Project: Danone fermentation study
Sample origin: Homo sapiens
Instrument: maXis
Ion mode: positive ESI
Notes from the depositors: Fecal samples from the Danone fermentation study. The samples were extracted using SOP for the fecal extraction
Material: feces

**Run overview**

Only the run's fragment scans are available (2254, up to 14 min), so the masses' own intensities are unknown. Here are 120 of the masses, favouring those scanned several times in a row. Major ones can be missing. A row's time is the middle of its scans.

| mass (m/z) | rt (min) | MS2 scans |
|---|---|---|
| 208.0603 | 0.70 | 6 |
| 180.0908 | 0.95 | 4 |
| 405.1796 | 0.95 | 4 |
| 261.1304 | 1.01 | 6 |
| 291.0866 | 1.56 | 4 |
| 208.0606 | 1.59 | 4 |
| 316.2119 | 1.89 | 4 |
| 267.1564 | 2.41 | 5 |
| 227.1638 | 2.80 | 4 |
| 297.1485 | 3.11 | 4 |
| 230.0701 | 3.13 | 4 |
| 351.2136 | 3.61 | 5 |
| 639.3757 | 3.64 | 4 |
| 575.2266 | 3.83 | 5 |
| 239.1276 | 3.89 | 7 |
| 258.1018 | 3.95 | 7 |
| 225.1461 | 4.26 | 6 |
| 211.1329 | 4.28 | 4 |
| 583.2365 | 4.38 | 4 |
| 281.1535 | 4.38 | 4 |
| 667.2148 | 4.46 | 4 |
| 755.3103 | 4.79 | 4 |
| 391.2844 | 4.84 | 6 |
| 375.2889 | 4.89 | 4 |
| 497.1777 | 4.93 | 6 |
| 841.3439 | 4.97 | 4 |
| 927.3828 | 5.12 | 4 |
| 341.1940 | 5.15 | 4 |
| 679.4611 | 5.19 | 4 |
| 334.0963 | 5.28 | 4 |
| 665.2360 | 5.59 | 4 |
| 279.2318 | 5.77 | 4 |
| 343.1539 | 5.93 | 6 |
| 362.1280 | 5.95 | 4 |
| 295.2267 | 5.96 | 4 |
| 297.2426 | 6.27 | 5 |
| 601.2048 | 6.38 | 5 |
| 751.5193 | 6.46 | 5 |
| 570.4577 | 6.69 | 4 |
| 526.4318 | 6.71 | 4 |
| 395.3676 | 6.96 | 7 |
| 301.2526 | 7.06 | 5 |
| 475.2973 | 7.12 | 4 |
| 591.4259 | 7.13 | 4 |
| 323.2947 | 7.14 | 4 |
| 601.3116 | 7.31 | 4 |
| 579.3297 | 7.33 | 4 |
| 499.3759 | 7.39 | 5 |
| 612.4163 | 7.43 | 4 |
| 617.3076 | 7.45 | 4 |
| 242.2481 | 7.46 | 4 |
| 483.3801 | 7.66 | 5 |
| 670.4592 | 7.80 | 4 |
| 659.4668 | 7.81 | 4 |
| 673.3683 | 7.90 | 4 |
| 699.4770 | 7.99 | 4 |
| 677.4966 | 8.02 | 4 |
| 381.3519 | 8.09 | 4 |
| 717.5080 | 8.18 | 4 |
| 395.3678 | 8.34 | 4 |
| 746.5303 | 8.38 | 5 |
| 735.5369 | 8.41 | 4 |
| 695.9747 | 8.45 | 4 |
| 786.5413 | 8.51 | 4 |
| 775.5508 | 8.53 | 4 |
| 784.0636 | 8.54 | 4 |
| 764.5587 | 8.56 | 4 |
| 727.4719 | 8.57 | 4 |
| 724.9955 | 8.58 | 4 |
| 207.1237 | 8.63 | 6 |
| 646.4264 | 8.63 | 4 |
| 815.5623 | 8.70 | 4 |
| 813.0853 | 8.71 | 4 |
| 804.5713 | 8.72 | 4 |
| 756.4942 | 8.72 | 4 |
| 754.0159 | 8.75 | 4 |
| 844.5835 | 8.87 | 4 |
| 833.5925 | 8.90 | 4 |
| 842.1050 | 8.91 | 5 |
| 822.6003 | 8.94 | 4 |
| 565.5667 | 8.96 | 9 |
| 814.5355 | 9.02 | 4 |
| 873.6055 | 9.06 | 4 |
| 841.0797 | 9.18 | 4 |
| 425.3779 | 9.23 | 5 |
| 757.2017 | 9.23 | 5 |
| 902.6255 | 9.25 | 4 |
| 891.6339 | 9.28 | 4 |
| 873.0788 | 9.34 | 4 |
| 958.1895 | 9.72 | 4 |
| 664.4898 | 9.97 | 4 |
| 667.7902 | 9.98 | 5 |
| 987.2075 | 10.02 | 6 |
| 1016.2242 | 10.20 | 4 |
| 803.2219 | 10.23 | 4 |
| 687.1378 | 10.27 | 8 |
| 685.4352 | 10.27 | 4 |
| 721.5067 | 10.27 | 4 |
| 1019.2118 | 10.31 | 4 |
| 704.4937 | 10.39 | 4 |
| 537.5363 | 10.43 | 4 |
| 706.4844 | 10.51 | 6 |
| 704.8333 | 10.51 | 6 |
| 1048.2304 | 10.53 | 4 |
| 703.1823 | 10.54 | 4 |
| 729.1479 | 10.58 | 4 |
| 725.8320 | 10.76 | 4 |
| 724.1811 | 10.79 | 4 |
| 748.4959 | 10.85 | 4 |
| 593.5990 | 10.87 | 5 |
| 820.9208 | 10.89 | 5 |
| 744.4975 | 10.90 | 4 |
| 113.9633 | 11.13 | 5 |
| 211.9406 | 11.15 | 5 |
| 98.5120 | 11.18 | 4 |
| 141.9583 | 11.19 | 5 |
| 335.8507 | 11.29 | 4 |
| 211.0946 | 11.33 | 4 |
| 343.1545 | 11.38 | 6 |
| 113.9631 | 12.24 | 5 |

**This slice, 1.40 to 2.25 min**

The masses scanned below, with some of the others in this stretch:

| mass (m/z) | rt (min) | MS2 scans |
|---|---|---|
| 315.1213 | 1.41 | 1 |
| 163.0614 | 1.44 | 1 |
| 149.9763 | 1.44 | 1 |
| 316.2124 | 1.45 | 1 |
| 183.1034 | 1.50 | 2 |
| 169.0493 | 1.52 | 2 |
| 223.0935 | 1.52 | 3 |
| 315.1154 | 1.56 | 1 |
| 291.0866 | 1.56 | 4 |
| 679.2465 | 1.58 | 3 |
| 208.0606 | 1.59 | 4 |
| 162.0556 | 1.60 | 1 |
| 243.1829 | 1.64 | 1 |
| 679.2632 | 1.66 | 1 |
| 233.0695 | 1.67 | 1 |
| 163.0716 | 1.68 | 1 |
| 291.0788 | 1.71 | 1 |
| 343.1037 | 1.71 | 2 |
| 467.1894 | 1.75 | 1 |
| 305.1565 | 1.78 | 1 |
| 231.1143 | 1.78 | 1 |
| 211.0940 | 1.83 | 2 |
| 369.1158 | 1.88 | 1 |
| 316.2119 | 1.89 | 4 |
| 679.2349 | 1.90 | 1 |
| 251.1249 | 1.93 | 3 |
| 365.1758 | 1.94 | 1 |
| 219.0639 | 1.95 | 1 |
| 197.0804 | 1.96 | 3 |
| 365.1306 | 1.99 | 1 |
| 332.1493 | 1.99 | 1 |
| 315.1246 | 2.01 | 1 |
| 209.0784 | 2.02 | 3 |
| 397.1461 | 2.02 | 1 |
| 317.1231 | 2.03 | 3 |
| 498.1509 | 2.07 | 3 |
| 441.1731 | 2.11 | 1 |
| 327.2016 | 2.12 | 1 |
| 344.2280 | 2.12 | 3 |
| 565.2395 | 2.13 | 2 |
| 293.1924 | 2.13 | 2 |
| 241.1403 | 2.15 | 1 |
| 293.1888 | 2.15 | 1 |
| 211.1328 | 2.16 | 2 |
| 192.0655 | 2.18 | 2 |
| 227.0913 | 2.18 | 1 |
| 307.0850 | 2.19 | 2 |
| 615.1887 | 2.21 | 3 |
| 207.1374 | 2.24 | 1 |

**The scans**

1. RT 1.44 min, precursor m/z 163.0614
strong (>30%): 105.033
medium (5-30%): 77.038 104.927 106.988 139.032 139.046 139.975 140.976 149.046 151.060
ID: C7H7N4O+; most likely C7H6N4O as [M+H]+. No structure assigned.

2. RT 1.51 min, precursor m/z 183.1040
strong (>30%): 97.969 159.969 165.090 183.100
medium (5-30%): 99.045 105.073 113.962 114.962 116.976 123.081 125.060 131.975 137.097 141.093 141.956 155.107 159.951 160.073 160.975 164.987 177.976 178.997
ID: Reads as inorganic or metal-containing ion. This scan alone may not settle the call.

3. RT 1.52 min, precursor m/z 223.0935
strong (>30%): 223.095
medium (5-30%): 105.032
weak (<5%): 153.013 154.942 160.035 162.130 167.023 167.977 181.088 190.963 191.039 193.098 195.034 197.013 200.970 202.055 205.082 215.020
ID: Ion formula probably C10H16NaO4+. This scan alone may not settle the call.

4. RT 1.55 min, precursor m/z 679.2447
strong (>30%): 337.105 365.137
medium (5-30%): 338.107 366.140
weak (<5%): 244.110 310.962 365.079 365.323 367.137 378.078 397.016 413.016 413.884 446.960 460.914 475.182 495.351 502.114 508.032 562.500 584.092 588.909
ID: C35H35N8O5S+; most likely C35H34N8O5S as [M+H]+. No structure assigned. This scan alone may not settle the call.
Ranked candidates for C35H34N8O5S [M+H]+: [C-]#[N+]C(=Cc1cc2c(s1)-c1ccc(N(C)CCOC(=O)NCc3ccc(COc4nc(N)nc5nc[nH]c45)cc3)cc1C2(C)C)C(=O)OC 22%; COC(=O)C(C#N)=Cc1cc2c(s1)-c1ccc(N(C)CCOC(=O)NCc3ccc(COc4nc(N)nc5nc[nH]c45)cc3)cc1C2(C)C 8%; something else 70%
Peak assignments: 367.137 = C22H23O3S+

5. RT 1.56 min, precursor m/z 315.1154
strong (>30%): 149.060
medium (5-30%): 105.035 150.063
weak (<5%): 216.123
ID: Ranked ion formulas (unconfirmed): C11H20N2NaO7+, score 0.11. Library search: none.

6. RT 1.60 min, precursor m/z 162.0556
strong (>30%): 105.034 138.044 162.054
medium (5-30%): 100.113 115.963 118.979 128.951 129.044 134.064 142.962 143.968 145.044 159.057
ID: Composition C9H8NO2+; not identified further. This scan alone may not settle the call.

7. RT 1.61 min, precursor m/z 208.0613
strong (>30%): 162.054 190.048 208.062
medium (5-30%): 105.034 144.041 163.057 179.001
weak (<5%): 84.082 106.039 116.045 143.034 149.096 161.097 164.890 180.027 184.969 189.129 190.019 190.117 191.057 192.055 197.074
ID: C10H10NO4+; most likely C10H9NO4 as [M+H]+. No structure assigned. This scan alone may not settle the call.
Peak assignments: 162.054 = C9H8NO2+ loss of CH2O2; 208.062 = precursor

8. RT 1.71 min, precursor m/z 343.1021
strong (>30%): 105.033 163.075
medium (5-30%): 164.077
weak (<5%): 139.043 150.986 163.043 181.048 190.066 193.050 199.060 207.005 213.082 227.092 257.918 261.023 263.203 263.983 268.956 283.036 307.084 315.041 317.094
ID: Ion formula probably C15H19O9+. This spectrum alone may not be enough to confirm it.
Ranked candidates for C15H20O10 [M+H-H2O]+: COc1cc(C(=O)OCC2OC(O)C(O)C(O)C2O)cc(OC)c1O 21%; something else 79%
Peak assignments: 105.033 = C7H5O+; 163.075 = C10H11O2+ loss of C5H8O7

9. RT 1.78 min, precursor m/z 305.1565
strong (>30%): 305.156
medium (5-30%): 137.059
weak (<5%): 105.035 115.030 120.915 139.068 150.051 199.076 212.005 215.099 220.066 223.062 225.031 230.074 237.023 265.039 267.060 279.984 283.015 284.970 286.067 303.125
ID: Composition C12H26NaO7+; not identified further. This ion alone may not settle the call.

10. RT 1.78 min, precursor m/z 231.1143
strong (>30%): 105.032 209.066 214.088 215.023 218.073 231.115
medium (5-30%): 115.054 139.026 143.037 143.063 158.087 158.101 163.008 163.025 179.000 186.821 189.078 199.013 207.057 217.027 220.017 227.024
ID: Neutral losses: NH3 to 214.088. Fragments with one fitting formula: 115.054 C9H7+. Formula: undetermined. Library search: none.

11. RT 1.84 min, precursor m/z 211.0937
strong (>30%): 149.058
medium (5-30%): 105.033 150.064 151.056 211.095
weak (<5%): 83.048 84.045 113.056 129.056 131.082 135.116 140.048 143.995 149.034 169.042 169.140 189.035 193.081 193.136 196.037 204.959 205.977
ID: Ion formula probably C9H16NaO4+. This scan alone may not settle the call.

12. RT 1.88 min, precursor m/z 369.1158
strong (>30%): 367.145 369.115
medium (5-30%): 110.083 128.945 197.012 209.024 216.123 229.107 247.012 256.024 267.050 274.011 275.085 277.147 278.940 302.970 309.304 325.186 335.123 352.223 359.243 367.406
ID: Ion formula probably C15H22NaO9+. This ion alone may not settle the call.

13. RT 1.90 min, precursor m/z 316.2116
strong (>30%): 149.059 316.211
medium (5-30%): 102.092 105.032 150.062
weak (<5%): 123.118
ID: C16H30NO5+; most likely C16H29NO5 as [M+H]+. No structure assigned. This scan alone may not settle the call.
Ranked candidates for C16H29NO5 [M+H]+: COC(=O)CCC(=O)OCCN1C(C)(C)CC(O)CC1(C)C 15%; COC(=O)CCC(=O)OC1CC(C)(C)N(CCO)C(C)(C)C1 (in silico) 4%; something else 81%
Peak assignments: 102.092 = C5H12NO+; 149.059 = C9H9O2+; 316.211 = precursor

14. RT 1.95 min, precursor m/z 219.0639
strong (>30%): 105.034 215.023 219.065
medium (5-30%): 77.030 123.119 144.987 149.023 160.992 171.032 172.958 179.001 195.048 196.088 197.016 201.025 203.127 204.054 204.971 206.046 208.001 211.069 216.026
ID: Ion formula probably C10H12NaO4+. This ion alone may not settle the call. Much of the strong signal is not assigned to this ion.

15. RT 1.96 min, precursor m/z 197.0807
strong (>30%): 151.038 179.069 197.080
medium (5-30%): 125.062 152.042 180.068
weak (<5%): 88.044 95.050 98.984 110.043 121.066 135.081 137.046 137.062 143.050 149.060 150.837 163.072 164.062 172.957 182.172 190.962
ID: C10H13O4+; most likely C10H12O4 as [M+H]+. No structure assigned. Class: Organooxygen compounds. This scan alone may not settle the call.
Ranked candidates for C10H12O4 [M+H]+: beta-Hydroxypropiovanillone, COc1cc(C(=O)CCO)ccc1O 11%; something else 89%
Peak assignments: 149.060 = C9H9O2+ loss of CH4O2; 151.038 = C8H7O3+ loss of C2H6O; 179.069 = C10H11O3+ loss of H2O; 197.080 = precursor

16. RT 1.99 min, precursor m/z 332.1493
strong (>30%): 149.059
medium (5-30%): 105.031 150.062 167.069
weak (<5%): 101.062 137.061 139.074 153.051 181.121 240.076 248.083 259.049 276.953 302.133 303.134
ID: Ion formula probably C18H22NO5+. This ion alone may not settle the call.
Peak assignments: 149.059 = C9H9O2+ loss of C9H13NO3; 167.069 = C9H11O3+ loss of C9H11NO2

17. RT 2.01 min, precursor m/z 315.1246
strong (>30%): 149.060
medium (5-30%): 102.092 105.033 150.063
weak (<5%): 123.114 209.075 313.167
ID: [M+H]+ of C18H18O5, probably Diethylene glycol dibenzoate, O=C(OCCOCCOC(=O)c1ccccc1)c1ccccc1. This scan alone may not settle the call.
Ranked candidates for C18H18O5 [M+H]+: Diethylene glycol dibenzoate, O=C(OCCOCCOC(=O)c1ccccc1)c1ccccc1 75%; something else 25%
Peak assignments: 105.033 = C7H5O+ benzoyl; 149.060 = C9H9O2+ (*CCOC(=O)c1ccccc1)

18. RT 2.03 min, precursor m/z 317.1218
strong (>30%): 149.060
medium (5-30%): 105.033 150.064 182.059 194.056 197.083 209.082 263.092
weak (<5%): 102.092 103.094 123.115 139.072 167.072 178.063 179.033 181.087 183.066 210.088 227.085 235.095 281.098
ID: C14H21O8+; most likely C14H20O8 as [M+H]+. No structure assigned. This scan alone may not settle the call.
Peak assignments: 105.033 = C7H5O+; 149.060 = C9H9O2+ loss of C5H12O6; 263.092 = C14H15O5+ loss of 3 H2O

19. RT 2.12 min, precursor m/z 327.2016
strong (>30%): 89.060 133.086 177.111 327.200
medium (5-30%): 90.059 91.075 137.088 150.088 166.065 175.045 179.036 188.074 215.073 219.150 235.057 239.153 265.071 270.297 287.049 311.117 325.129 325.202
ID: [M+H]+ of C14H30O8; best candidate, uncertain: heptaethylene glycol, OCCOCCOCCOCCOCCOCCOCCO.
Ranked candidates for C14H30O8 [M+H]+: heptaethylene glycol, OCCOCCOCCOCCOCCOCCOCCO 58%; CCOC(O)COCCOCCOCCOCCOCCO 3%; something else 39%
Peak assignments: 89.060 = C4H9O2+; 91.075 = C4H11O2+; 133.086 = C6H13O3+ loss of C8H18O5; 177.111 = C8H17O4+ loss of C6H14O4; 327.200 = precursor

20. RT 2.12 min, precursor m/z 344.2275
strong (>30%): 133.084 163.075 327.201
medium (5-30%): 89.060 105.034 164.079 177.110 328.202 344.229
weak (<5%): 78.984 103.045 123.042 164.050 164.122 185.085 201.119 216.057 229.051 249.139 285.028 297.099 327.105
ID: Appears at about the same time as scan 19, and together they fit one molecule, C14H30O8, as [M+H]+ there and [M+NH4]+ here. [M+NH4]+ of C14H30O8; best candidate, uncertain: heptaethylene glycol, OCCOCCOCCOCCOCCOCCOCCO. This scan alone may not settle the call.
Ranked candidates for C14H30O8 [M+NH4]+: heptaethylene glycol, OCCOCCOCCOCCOCCOCCOCCO 52%; something else 48%
Peak assignments: 89.060 = C4H9O2+; 163.075 = C10H11O2+; 327.201 = C14H31O8+ loss of NH3; 344.229 = precursor

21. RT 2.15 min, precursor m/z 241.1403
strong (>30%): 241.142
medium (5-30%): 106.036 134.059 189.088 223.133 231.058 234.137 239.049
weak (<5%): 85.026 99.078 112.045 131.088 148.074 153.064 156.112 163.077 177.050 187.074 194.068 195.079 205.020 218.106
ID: Ion formula probably C11H22NaO4+. This scan alone may not settle the call.

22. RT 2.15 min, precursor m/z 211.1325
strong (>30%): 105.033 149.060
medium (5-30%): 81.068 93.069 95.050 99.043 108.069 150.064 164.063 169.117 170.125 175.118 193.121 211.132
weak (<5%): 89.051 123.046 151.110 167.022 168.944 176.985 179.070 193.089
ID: C12H19O3+; most likely C12H18O3 as [M+H]+. No structure assigned. This scan alone may not settle the call.
Peak assignments: 95.050 = C6H7O+ loss of C6H12O2; 105.033 = C7H5O+; 149.060 = C9H9O2+; 193.121 = C12H17O2+ loss of H2O; 211.132 = precursor

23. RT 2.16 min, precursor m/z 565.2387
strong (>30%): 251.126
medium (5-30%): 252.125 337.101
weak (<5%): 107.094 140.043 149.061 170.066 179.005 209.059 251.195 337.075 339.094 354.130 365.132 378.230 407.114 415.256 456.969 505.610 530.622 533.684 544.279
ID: Ion formula probably C30H38NaO9+. This scan alone may not settle the call.
Ranked candidates for C30H38O9 [M+Na]+: 7-Deacetoxy-7-Oxokhivorin, CC(=O)OC1CC(OC(C)=O)C2(C)C(CC(=O)C3(C)C2CCC2(C)C(c4ccoc4)OC(=O)C4OC423)C1(C)C 14%; something else 86%
Peak assignments: 251.126 = C12H20NaO4+

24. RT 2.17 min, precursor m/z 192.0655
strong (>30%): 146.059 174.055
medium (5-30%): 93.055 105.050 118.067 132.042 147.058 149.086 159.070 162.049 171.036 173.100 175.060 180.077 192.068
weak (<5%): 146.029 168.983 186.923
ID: [M+H]+ of C10H9NO3; best candidate, uncertain: (2-oxo-2,3-dihydro-1H-indol-3-yl)acetic acid, O=C(O)CC1C(O)=Nc2ccccc21. This scan alone may not settle the call.
Ranked candidates for C10H9NO3 [M+H]+: (2-oxo-2,3-dihydro-1H-indol-3-yl)acetic acid, O=C(O)CC1C(O)=Nc2ccccc21 57%; 5-hydroxyindole-3-acetic acid, O=C(O)Cc1c[nH]c2ccc(O)cc12 4%; something else 39%
Peak assignments: 146.059 = C9H8NO+ loss of CH2O2; 174.055 = C10H8NO2+ loss of H2O

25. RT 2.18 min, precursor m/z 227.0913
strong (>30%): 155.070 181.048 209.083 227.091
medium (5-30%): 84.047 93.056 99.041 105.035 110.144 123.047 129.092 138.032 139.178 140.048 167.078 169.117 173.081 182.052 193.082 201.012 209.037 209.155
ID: C11H15O5+; most likely C11H14O5 as [M+H]+. No structure assigned.

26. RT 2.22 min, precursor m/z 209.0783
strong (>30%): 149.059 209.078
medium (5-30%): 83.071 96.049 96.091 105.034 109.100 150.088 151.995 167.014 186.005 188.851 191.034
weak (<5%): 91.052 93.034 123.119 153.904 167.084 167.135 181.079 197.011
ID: Ion formula probably C9H14NaO4+. This scan alone may not settle the call.

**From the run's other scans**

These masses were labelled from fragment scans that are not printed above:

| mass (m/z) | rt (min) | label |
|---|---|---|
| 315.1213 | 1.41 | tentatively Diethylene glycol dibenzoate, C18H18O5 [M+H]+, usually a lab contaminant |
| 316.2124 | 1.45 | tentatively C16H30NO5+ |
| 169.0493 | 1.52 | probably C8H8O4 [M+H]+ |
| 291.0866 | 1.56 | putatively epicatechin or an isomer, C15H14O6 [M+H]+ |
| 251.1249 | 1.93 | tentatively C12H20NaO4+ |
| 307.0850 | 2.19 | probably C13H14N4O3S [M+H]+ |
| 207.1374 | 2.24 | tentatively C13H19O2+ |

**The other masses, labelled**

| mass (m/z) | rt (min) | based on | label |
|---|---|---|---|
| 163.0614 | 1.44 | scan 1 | probably C7H6N4O [M+H]+ |
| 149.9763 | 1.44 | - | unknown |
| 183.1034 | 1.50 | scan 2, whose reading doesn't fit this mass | unknown |
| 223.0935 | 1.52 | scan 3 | tentatively C10H16NaO4+ |
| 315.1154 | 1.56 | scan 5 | unknown |
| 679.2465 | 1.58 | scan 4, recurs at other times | probably C35H34N8O5S [M+H]+ (perhaps background, or a peak's tail) |
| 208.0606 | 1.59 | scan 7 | probably C10H9NO4 [M+H]+ |
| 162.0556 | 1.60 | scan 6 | probably C9H8NO2+ |
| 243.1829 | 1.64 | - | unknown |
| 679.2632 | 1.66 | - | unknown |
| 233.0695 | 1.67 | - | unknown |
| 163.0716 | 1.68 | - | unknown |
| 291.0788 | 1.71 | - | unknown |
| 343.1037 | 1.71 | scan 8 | tentatively C15H19O9+ |
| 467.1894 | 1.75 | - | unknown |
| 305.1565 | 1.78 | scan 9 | probably C12H26NaO7+ |
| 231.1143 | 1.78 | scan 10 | unknown |
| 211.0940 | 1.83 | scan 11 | tentatively C9H16NaO4+ |
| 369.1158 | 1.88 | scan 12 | tentatively C15H22NaO9+ |
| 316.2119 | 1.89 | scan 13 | probably C16H29NO5 [M+H]+ |
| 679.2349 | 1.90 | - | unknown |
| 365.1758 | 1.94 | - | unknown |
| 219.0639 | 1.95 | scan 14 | tentatively C10H12NaO4+ (the spectrum may be mixed) |
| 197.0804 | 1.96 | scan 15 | probably C10H12O4 [M+H]+ |
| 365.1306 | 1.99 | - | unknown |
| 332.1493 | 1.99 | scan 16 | tentatively C18H22NO5+ |
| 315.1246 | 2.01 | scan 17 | likely Diethylene glycol dibenzoate, C18H18O5 [M+H]+, usually a lab contaminant |
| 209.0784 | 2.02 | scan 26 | tentatively C9H14NaO4+ |
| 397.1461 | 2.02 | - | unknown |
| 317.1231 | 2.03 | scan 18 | probably C14H20O8 [M+H]+ |
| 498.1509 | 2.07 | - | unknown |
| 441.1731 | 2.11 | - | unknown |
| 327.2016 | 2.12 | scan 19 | tentatively heptaethylene glycol, C14H30O8 [M+H]+, usually a lab contaminant |
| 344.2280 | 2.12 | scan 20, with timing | probably [M+NH4]+ of the molecule that gives 327.2016 (tentatively heptaethylene glycol), usually a lab contaminant |
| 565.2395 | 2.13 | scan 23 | tentatively C30H38NaO9+ |
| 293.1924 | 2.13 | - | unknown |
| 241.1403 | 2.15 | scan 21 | tentatively C11H22NaO4+ |
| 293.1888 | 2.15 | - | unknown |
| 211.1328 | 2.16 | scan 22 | probably C12H18O3 [M+H]+ |
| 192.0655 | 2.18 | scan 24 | tentatively (2-oxo-2,3-dihydro-1H-indol-3-yl)acetic acid, C10H9NO3 [M+H]+ |
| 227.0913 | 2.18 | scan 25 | probably C11H14O5 [M+H]+ |
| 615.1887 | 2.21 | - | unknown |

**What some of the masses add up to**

- At 2.12 min, 2 masses probably come from one molecule, tentatively heptaethylene glycol (C14H30O8), usually a lab contaminant: 327.2016 [M+H]+ and 344.2280 [M+NH4]+.